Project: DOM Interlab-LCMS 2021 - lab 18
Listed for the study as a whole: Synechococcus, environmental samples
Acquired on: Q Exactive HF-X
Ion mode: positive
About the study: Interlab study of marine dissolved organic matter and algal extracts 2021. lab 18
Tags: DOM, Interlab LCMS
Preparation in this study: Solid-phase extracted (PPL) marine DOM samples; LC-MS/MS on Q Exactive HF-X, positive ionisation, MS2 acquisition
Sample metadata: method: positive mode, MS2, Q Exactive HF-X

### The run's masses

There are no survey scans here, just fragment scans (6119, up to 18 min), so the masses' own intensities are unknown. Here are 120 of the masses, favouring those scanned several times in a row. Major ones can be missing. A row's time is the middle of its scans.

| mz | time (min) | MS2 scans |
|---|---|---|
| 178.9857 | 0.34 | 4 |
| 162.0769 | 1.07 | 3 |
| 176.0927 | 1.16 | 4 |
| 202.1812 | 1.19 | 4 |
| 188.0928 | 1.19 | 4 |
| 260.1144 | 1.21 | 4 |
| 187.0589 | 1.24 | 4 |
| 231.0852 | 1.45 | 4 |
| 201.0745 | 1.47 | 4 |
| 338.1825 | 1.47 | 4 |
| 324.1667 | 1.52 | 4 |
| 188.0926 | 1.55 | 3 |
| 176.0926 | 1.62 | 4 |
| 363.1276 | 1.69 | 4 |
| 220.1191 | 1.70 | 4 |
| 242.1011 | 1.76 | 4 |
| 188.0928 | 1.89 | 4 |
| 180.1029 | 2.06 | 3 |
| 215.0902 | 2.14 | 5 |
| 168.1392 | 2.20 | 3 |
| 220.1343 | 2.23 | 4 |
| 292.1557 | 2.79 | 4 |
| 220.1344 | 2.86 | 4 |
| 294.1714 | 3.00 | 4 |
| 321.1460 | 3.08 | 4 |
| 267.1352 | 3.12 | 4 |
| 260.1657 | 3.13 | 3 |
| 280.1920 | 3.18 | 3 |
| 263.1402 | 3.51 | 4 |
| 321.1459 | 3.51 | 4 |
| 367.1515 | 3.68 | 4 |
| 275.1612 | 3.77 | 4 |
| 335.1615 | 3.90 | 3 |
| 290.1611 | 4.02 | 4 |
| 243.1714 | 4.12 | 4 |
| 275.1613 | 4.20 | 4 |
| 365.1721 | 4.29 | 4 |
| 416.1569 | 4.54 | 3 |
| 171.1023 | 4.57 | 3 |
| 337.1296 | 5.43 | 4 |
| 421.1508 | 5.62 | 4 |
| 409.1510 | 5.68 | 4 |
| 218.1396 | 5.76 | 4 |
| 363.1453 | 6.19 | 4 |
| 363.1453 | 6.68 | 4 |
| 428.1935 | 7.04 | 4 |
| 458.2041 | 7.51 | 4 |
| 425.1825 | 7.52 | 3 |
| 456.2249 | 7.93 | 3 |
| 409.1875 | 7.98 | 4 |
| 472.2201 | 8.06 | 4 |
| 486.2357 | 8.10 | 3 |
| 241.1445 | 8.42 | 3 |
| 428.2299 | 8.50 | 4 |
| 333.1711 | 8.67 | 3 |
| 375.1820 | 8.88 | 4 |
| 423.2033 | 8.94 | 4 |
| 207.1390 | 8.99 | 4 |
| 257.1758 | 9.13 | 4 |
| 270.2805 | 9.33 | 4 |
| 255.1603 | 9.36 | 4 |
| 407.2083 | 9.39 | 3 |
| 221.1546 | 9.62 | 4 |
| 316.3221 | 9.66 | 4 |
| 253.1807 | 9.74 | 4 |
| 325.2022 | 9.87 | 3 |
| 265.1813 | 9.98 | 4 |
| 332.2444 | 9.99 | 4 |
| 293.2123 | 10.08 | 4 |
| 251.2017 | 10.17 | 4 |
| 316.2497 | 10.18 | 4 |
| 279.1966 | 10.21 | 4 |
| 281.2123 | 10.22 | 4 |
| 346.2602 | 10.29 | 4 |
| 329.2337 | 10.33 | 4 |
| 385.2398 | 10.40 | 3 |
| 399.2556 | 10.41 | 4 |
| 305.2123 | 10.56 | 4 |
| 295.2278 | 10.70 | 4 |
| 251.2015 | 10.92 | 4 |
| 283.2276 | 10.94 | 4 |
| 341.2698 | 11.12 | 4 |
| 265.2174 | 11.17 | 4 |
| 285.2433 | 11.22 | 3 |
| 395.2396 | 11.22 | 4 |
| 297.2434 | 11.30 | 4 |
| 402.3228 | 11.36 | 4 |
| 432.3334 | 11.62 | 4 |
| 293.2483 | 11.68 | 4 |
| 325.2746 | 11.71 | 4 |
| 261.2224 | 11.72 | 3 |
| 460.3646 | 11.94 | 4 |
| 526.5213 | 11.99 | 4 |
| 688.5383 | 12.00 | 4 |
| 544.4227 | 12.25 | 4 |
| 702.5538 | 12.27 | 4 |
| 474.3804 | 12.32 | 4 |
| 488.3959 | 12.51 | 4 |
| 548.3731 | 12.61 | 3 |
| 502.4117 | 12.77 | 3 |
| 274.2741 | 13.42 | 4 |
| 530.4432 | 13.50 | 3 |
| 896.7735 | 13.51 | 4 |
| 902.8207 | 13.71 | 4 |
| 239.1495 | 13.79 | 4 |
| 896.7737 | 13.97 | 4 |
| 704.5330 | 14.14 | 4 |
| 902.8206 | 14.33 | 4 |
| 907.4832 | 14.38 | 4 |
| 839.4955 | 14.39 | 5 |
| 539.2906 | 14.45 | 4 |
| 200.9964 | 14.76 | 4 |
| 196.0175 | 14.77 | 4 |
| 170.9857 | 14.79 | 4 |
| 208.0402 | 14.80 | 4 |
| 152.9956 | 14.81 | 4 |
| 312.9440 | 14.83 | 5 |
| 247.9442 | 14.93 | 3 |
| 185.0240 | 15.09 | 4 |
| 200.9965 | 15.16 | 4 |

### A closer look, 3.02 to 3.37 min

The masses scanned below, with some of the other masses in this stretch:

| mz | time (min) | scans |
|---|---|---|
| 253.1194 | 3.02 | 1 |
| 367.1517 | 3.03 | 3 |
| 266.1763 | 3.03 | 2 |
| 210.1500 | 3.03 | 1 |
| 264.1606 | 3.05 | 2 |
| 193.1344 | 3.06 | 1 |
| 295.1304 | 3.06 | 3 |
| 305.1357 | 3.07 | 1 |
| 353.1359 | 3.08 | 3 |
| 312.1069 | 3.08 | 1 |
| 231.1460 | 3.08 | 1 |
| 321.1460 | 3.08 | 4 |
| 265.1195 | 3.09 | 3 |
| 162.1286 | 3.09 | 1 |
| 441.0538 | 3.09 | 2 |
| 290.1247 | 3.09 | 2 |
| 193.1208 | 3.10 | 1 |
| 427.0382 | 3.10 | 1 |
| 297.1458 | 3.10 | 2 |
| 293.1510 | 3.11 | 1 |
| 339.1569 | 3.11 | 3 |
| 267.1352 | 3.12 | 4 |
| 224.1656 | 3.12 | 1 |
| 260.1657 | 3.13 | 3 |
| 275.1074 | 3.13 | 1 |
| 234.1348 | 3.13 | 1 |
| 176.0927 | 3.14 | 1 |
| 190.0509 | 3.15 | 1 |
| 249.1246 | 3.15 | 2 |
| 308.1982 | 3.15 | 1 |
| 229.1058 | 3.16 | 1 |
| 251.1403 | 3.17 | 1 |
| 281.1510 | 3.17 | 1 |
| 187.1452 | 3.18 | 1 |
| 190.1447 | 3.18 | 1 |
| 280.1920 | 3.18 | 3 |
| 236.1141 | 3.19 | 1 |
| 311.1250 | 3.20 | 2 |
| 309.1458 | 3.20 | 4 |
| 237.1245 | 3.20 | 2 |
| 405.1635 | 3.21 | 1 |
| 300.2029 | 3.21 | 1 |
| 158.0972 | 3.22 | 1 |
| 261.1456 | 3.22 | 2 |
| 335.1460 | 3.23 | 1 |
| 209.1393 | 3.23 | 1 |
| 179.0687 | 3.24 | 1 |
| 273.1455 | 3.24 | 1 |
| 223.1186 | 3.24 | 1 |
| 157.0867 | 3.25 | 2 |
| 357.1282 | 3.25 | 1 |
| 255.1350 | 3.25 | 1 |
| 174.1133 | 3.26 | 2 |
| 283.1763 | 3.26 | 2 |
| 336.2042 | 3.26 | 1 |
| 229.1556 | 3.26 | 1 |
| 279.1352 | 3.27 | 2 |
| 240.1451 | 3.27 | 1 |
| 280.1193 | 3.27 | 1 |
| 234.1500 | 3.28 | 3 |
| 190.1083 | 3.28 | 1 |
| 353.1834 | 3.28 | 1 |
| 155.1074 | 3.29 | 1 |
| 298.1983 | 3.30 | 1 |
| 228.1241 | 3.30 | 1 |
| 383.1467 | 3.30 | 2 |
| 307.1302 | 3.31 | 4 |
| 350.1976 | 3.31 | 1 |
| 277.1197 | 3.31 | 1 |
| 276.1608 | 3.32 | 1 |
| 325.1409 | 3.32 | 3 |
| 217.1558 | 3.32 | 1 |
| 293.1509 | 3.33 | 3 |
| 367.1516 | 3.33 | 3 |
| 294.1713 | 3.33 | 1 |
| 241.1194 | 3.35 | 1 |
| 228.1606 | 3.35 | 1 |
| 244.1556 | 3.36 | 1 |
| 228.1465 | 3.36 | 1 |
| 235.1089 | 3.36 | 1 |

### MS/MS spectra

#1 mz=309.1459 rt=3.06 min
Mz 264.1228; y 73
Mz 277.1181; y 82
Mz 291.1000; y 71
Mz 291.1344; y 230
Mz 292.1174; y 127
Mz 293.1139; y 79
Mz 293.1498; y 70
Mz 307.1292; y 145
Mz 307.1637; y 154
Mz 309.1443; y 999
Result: Fragment formulas: 292.1174 C15H18NO5+, 291.1344 C15H19N2O4+. Ion formula C15H21N2O5+; adduct and structure open. Estimated probability 0.95.

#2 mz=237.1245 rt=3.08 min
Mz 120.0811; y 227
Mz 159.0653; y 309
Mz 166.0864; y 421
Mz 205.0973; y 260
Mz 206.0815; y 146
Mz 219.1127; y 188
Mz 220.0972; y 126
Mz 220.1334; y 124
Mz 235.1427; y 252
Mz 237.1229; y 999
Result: Peaks explained: 205.0973 C11H13N2O2+, 166.0864 C9H12NO2+, 120.0811 C8H10N+. Ion formula C12H17N2O3+; adduct and structure open. Estimated probability 0.96.
Ranked candidates for C12H16N2O3 [M+H]+: Ala-phe, CC(N)C(=O)NC(Cc1ccccc1)C(=O)O (0.40); beta-Ala-Phe, NCCC(=O)NC(Cc1ccccc1)C(=O)O (0.23); none of these (0.37)

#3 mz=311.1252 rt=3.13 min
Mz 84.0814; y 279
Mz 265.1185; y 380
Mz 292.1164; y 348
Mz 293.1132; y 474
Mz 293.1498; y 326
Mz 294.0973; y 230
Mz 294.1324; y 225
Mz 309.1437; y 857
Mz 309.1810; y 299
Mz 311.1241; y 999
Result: Losses from the precursor: NH3 to 294.0973, H2O to 293.1132, CH2O2 to 265.1185. Assigned ions: 293.1132 C14H17N2O5+, 265.1185 C13H17N2O4+. Ion C14H19N2O6+, likely [M+H]+ of C14H18N2O6; structure open. Estimated probability 0.84.
Ranked candidates for C14H18N2O6 [M+H]+: NC(=O)CCC(NC(Cc1ccc(O)cc1)C(=O)O)C(=O)O (0.12); none of these (0.88)

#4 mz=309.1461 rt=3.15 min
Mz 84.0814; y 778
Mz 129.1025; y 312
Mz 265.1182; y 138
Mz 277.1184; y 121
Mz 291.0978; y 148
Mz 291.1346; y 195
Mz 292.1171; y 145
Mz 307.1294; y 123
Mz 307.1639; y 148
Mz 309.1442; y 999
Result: Assigned ions: 291.1346 C15H19N2O4+, 129.1025 C6H13N2O+, 84.0814 C5H10N+. Ion formula C15H21N2O5+; adduct and structure open. Estimated probability 1.00.

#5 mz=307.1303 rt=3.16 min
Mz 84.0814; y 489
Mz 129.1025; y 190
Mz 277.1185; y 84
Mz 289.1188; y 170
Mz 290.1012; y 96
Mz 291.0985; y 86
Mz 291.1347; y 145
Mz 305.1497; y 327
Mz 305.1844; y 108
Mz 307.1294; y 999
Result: Peaks explained: 129.1025 C6H13N2O+, 84.0814 C5H10N+. Ion formula C15H19N2O5+; adduct and structure open. Estimated probability 0.99.

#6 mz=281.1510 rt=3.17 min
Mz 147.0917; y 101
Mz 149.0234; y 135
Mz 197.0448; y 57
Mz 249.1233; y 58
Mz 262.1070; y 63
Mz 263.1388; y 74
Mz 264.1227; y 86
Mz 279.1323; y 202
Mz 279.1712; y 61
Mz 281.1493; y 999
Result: Losses from the precursor: CH4O to 249.1233. Peaks explained: 264.1227 C14H18NO4+, 149.0234 C8H5O3+, 147.0917 C9H11N2+. Ion formula C14H21N2O4+; adduct and structure open. Estimated probability 0.98.

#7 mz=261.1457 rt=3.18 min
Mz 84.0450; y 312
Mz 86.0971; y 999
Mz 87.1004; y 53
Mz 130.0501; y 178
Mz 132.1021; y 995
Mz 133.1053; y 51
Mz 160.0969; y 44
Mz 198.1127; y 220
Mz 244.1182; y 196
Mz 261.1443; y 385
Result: Fragment formulas: 132.1021 C6H14NO2+, 86.0971 C5H12N+. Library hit: gamma-Glutamylleucine; C11H20N2O5; [M+H]+; CC(C)CC(N=C(O)CCC(N)C(=O)O)C(=O)O. Stereochemistry is not determined. (Organic acids and derivatives > Carboxylic acids and derivatives)

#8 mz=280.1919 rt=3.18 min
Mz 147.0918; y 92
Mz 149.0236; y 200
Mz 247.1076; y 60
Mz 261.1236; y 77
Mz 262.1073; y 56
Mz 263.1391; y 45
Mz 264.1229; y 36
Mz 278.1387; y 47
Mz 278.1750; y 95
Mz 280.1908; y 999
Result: Ion formula probably C16H26NO3+. This spectrum alone may not be enough to confirm it.

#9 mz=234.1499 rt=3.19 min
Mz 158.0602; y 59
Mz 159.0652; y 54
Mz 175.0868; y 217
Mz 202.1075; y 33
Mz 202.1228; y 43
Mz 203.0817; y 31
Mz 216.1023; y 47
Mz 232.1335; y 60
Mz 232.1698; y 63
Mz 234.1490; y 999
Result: Losses from the precursor: CH4O to 202.1228. Ion formula probably C14H20NO2+. A better scan would help confirm this.

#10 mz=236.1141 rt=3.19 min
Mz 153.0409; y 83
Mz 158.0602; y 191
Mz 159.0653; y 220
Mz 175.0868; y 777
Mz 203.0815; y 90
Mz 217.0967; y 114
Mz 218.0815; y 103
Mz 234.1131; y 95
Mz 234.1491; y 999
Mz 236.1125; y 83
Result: Ion formula C9H18NO6+; adduct and structure open. A better scan would help confirm this.

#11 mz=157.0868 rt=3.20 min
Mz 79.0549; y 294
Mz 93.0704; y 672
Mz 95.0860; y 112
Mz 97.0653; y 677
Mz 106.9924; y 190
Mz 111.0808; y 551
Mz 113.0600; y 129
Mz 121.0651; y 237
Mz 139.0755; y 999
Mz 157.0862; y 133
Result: Peaks explained: 139.0755 C8H11O2+, 97.0653 C6H9O+. Ion formula C8H13O3+; adduct and structure open. Estimated probability 1.00.

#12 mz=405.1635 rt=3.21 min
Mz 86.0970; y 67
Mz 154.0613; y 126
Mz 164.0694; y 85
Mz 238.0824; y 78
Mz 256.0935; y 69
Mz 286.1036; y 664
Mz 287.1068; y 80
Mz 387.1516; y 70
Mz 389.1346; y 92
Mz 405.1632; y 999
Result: Losses from the precursor: H2O to 387.1516. Formula candidates: C15H25N4O9+, score 0.51. If right, neutral C15H24N4O9, [M+H]+. Under C15H25N4O9+: fragment formulas: 387.1516 C15H23N4O8+, 286.1036 C11H16N3O6+, 256.0935 C10H14N3O5+, 238.0824 C10H12N3O4+, 154.0613 C6H8N3O2+, 86.0970 C5H12N+.

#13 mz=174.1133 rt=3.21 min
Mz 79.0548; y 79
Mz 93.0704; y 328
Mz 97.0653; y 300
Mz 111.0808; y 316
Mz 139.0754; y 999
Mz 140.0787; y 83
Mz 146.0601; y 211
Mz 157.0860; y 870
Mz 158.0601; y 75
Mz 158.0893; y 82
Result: Losses from the precursor: NH3 to 157.0860, H2O + NH3 to 139.0754. Ion formula C8H16NO3+; adduct and structure open. A better scan would help confirm this. Estimated probability 0.96.

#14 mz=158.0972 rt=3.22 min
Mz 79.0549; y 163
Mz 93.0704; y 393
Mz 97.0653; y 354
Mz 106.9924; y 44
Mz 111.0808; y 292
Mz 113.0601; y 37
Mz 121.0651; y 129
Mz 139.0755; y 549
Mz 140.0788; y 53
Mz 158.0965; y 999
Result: Assigned product ions: 93.0704 C7H9+, 79.0549 C6H7+. Ion formula probably C11H12N+.

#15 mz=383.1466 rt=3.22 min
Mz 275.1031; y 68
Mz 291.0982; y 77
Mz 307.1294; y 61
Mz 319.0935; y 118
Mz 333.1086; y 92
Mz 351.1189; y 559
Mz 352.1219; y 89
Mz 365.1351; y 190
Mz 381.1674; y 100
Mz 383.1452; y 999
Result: Losses from the precursor: H2O to 365.1351, CH4O to 351.1189. Ion C17H23N2O8+, likely [M+H]+ of C17H22N2O8; structure open. A better scan would help confirm this. Estimated probability 0.82.

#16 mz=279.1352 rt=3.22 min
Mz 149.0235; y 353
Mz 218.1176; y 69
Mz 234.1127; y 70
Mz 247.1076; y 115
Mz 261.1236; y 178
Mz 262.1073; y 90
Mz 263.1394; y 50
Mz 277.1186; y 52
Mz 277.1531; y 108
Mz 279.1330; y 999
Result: Fragments: 262.1073 C14H16NO4+, 261.1236 C14H17N2O3+, 247.1076 C13H15N2O3+, 149.0235 C8H5O3+. Ion formula C14H19N2O4+; adduct and structure open. Estimated probability 0.98.

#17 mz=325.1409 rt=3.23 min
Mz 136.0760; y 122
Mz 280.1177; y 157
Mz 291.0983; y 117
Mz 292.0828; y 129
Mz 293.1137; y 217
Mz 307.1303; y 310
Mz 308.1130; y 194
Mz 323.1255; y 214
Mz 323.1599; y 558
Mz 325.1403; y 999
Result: Losses from the precursor: NH3 to 308.1130, H2O to 307.1303, CH4O to 293.1137, CH3NO to 280.1177. Peaks explained: 308.1130 C15H18NO6+, 307.1303 C15H19N2O5+, 293.1137 C14H17N2O5+. Ion formula C15H21N2O6+; adduct and structure open. Estimated probability 0.91.

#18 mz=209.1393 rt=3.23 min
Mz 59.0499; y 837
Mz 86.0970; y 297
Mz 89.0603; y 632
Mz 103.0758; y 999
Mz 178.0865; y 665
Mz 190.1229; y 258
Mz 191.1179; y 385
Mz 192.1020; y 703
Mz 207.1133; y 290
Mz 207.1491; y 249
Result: Low-mass fragments fit 103.0758 C5H11O2+, 89.0603 C4H9O2+, 86.0970 C5H12N+, 59.0499 C3H7O+.

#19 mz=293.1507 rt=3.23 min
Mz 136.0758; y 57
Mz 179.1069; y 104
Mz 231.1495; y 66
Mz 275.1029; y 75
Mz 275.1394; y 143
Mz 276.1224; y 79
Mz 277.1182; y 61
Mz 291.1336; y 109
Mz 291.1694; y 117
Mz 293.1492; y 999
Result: Losses from the precursor: H2O to 275.1394. Assigned product ions: 276.1224 C15H18NO4+, 275.1394 C15H19N2O3+, 179.1069 C11H15O2+. Ion C15H21N2O4+, likely [M+H]+ of C15H20N2O4; structure open. Estimated probability 0.75.
Ranked candidates for C15H20N2O4 [M+H]+: Bripiodionen, CC(C)C1OC(=C2C(=O)C(CC(N)=O)N=C2O)C=CC1C (0.12); Fusarochromanone, CC1(C)CC(=O)c2c(ccc(C(=O)CC(N)CO)c2N)O1 (0.03); none of these (0.85)

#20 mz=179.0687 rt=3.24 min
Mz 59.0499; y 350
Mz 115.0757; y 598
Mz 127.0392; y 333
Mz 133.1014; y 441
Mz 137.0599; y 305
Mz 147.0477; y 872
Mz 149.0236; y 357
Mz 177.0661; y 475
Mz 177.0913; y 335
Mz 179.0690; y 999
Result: Low-mass fragments fit 59.0499 C3H7O+.

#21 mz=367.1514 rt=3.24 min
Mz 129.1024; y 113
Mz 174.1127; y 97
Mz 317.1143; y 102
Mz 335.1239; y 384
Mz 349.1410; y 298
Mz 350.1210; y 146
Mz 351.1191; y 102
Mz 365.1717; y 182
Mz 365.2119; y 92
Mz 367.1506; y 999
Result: Losses from the precursor: H2O to 349.1410, CH4O to 335.1239. Peaks explained: 349.1410 C17H21N2O6+, 335.1239 C16H19N2O6+, 129.1024 C6H13N2O+. Ion formula probably C17H23N2O7+. Estimated probability 0.78.

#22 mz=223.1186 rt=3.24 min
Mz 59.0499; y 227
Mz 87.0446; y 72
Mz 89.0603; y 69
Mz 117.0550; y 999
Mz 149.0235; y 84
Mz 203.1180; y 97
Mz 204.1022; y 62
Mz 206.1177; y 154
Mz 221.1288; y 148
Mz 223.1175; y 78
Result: Ion formula probably C9H19O6+. A better scan would help confirm this. Estimated probability 0.71.

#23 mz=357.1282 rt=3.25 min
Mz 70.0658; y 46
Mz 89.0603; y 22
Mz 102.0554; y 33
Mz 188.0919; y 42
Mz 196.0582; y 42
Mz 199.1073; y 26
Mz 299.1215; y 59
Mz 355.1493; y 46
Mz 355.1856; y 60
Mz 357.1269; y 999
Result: Assigned ions: 299.1215 C11H20N2NaO6+, 196.0582 C7H11NNaO4+, 188.0919 C8H14NO4+, 70.0658 C4H8N+. Ion formula probably C13H22N2NaO8+. Estimated probability 0.51.

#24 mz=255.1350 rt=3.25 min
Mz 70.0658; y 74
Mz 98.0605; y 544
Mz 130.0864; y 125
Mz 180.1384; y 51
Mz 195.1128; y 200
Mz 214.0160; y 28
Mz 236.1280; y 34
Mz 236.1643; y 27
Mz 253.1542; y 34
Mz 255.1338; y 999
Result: Losses from the precursor: C2H4O2 to 195.1128. Fragments: 195.1128 C10H15N2O2+, 180.1384 C11H18NO+, 130.0864 C6H12NO2+, 98.0605 C5H8NO+, 70.0658 C4H8N+. Ion C12H19N2O4+, likely [M+H]+ of C12H18N2O4; structure open. Estimated probability 0.86. Likely class: Carboxylic acids and derivatives.

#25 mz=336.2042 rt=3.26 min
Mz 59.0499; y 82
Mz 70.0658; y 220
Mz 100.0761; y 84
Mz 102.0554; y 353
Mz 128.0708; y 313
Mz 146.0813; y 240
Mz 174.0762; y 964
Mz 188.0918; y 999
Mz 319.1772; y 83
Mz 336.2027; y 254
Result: Low-mass fragments fit 146.0813 C6H12NO3+, 102.0554 C4H8NO2+, 100.0761 C5H10NO+, 70.0658 C4H8N+, 59.0499 C3H7O+. Formula candidates: C15H30NO7+, score 0.18.

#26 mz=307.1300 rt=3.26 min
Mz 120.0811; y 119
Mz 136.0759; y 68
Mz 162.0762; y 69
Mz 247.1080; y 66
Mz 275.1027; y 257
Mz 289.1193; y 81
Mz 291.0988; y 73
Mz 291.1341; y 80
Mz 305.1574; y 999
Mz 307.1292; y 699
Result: Losses from the precursor: CH4O to 275.1027. Ion formula probably C15H19N2O5+. A better scan would help confirm this.

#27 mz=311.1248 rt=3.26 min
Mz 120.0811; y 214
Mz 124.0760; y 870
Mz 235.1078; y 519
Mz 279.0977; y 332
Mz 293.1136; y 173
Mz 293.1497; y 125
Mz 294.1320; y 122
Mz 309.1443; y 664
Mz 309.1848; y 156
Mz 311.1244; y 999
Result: Losses from the precursor: H2O to 293.1136, CH4O to 279.0977. Assigned product ions: 279.0977 C13H15N2O5+, 235.1078 C12H15N2O3+, 124.0760 C7H10NO+. Ion C14H19N2O6+, likely [M+H]+ of C14H18N2O6; structure open. Estimated probability 0.83.

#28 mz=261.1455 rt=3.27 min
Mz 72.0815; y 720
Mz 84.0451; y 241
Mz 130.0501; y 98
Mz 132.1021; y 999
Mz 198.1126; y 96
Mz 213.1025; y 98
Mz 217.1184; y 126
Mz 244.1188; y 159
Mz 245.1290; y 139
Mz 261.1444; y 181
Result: Losses from the precursor: NH3 to 244.1188, C5H7NO3 to 132.1021. Assigned ions: 132.1021 C6H14NO2+, 84.0451 C4H6NO+, 72.0815 C4H10N+. Tentatively gamma-Glutamylleucine, CC(C)CC(NC(=O)CCC(N)C(=O)O)C(=O)O or a related isomer (C11H20N2O5, [M+H]+). Estimated probability 0.52. Likely class: Carboxylic acids and derivatives.

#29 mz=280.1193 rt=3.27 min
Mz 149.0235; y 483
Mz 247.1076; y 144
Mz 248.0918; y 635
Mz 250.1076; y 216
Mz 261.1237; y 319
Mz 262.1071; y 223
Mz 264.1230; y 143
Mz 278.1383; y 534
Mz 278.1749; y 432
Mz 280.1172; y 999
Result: Losses from the precursor: CH2O to 250.1076, CH4O to 248.0918. Peaks explained: 262.1071 C14H16NO4+, 248.0918 C13H14NO4+, 149.0235 C8H5O3+. Ion C14H18NO5+, likely [M+H]+ of C14H17NO5; structure open. Estimated probability 0.85.

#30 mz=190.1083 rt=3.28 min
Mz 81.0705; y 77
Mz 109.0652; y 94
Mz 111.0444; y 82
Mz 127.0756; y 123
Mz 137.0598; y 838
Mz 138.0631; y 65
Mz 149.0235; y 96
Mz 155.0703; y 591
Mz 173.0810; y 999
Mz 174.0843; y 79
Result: Assigned ions: 173.0810 C8H13O4+, 155.0703 C8H11O3+, 137.0598 C8H9O2+, 127.0756 C7H11O2+. Ion formula C8H16NO4+; adduct and structure open. Estimated probability 1.00.

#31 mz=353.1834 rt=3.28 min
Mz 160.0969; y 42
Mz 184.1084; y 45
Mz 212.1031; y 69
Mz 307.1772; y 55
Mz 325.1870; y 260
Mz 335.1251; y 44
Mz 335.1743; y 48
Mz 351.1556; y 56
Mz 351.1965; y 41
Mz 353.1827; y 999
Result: Losses from the precursor: CO to 325.1870, CH2O2 to 307.1772. Ion formula probably C16H25N4O5+. Estimated probability 0.72.

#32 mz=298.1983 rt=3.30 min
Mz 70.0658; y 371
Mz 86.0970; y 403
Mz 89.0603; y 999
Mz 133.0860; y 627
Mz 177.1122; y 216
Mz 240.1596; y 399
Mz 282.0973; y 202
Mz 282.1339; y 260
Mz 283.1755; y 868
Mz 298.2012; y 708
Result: Low-mass fragments fit 89.0603 C4H9O2+, 86.0970 C5H12N+, 70.0658 C4H8N+.

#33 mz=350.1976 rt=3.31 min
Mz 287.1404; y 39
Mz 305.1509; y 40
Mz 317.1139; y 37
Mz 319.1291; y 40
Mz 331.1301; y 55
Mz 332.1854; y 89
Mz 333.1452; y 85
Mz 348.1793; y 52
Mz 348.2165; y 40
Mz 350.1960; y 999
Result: Losses from the precursor: H2O to 332.1854.

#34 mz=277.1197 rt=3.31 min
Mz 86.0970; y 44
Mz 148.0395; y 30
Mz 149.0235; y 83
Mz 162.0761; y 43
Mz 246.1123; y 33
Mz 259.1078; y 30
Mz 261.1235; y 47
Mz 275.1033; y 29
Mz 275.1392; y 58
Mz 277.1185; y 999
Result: Losses from the precursor: H2O to 259.1078. Assigned ions: 162.0761 C6H12NO4+, 149.0235 C8H5O3+, 86.0970 C5H12N+. Ion formula probably C14H17N2O4+. Estimated probability 0.82.

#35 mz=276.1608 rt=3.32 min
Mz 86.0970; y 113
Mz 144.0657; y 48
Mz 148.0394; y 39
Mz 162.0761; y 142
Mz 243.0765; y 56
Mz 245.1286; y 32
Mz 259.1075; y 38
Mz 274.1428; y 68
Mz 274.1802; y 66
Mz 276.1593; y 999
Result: Assigned ions: 148.0394 C8H6NO2+, 144.0657 C6H10NO3+, 86.0970 C5H12N+. Ion formula probably C16H22NO3+. Estimated probability 0.72.

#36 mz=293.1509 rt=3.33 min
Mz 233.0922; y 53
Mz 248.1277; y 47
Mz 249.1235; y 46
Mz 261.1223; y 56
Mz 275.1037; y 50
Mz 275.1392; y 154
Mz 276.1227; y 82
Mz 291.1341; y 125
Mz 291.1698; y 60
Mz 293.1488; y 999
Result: Peaks explained: 276.1227 C15H18NO4+, 275.1392 C15H19N2O3+. Ion formula C15H21N2O4+; adduct and structure open. Estimated probability 0.93.

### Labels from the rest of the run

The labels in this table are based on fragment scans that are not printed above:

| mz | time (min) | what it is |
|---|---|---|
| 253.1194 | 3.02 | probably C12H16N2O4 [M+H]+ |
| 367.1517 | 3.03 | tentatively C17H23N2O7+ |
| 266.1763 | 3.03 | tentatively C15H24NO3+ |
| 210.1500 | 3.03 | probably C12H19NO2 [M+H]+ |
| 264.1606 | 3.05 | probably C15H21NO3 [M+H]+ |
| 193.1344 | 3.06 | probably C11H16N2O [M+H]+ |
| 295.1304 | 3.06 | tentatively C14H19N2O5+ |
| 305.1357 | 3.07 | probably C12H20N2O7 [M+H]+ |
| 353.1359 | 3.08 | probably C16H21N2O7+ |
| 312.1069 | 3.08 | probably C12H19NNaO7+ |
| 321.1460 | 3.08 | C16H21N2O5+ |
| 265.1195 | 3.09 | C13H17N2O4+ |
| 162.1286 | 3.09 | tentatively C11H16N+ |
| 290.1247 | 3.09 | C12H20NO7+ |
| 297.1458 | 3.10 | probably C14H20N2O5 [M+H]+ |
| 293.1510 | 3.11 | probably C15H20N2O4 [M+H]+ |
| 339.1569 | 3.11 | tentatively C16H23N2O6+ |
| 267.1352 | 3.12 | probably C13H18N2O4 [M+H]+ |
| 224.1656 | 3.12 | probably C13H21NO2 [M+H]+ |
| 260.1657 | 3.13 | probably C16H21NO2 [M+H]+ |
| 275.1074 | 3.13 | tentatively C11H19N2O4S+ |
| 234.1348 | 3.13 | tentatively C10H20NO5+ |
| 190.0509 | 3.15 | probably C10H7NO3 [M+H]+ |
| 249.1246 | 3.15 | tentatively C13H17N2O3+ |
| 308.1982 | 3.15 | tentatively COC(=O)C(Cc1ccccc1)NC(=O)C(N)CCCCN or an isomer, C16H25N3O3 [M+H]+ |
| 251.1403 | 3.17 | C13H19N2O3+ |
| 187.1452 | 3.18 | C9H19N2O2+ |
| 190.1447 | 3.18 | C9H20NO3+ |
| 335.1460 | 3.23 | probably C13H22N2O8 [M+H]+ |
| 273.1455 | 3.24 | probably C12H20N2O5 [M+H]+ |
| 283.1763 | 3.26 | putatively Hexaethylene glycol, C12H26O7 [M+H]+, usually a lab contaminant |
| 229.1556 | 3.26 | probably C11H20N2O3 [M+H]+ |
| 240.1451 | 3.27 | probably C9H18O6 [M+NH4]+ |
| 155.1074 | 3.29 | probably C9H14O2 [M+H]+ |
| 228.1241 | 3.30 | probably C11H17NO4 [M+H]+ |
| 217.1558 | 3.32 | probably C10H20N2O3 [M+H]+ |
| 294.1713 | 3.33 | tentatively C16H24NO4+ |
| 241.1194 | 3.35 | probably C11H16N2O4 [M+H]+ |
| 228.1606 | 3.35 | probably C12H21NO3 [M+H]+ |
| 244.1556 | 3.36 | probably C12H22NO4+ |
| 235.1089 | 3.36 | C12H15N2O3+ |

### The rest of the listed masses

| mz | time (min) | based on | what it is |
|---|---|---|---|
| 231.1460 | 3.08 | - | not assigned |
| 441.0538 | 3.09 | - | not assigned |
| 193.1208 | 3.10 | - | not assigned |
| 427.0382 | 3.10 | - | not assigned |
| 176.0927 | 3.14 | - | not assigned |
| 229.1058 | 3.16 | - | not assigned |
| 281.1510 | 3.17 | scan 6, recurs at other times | C14H21N2O4+ (perhaps background, or a peak's tail) |
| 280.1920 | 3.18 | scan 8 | tentatively C16H26NO3+ |
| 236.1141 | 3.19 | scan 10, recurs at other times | probably C9H18NO6+ (perhaps background, or a peak's tail) |
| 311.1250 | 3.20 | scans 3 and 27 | probably C14H18N2O6 [M+H]+ |
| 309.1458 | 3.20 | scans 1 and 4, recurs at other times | C15H21N2O5+ (perhaps background, or a peak's tail) |
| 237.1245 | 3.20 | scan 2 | C12H17N2O3+ |
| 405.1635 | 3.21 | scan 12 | not assigned |
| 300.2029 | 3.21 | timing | probably [M+NH4]+ of the molecule that gives 283.1763 (putatively Hexaethylene glycol), usually a lab contaminant |
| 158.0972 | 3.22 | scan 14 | tentatively C11H12N+ |
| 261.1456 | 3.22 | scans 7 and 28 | putatively gamma-Glutamylleucine or an isomer, C11H20N2O5 [M+H]+ |
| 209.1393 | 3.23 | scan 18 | not assigned |
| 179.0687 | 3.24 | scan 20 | not assigned |
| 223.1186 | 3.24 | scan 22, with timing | probably [M+H]+ of the molecule that gives 240.1451 (C9H18O6) |
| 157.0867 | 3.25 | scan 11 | C8H13O3+ |
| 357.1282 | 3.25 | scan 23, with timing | probably [M+Na]+ of the molecule that gives 335.1460 (C13H22N2O8) |
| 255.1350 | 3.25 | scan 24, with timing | probably [M+H-H2O]+ of the molecule that gives 273.1455 (C12H20N2O5) |
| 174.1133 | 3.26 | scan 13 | probably C8H16NO3+ |
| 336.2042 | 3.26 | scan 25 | not assigned |
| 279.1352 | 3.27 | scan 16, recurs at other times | C14H19N2O4+ (perhaps background, or a peak's tail) |
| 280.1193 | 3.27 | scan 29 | probably C14H17NO5 [M+H]+ |
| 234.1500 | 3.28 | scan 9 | tentatively C14H20NO2+ |
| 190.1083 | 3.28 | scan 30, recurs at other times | C8H16NO4+ (perhaps background, or a peak's tail) |
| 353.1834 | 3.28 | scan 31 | tentatively C16H25N4O5+ |
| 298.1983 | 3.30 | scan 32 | not assigned |
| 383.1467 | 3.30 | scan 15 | probably C17H22N2O8 [M+H]+ |
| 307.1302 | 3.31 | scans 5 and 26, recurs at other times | C15H19N2O5+ (perhaps background, or a peak's tail) |
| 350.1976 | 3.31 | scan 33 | not assigned |
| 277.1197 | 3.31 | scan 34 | tentatively C14H17N2O4+ |
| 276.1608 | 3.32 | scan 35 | tentatively C16H22NO3+ |
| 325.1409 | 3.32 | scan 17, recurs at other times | C15H21N2O6+ (perhaps background, or a peak's tail) |
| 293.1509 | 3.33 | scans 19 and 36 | probably C15H20N2O4 [M+H]+ |
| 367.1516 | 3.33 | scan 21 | tentatively C17H23N2O7+ |
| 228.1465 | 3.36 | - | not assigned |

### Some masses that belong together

- At 3.23 min, 2 masses probably come from one molecule, C13H22N2O8: 335.1460 [M+H]+ and 357.1282 [M+Na]+.
- At 3.24 min, 2 masses probably come from one molecule, C12H20N2O5: 273.1455 [M+H]+ and 255.1350 [M+H-H2O]+.
- At 3.26 min, 2 masses probably come from one molecule, putatively Hexaethylene glycol (C12H26O7), usually a lab contaminant: 283.1763 [M+H]+ and 300.2029 [M+NH4]+.
- At 3.27 min, 2 masses probably come from one molecule, C9H18O6: 240.1451 [M+NH4]+ and 223.1186 [M+H]+.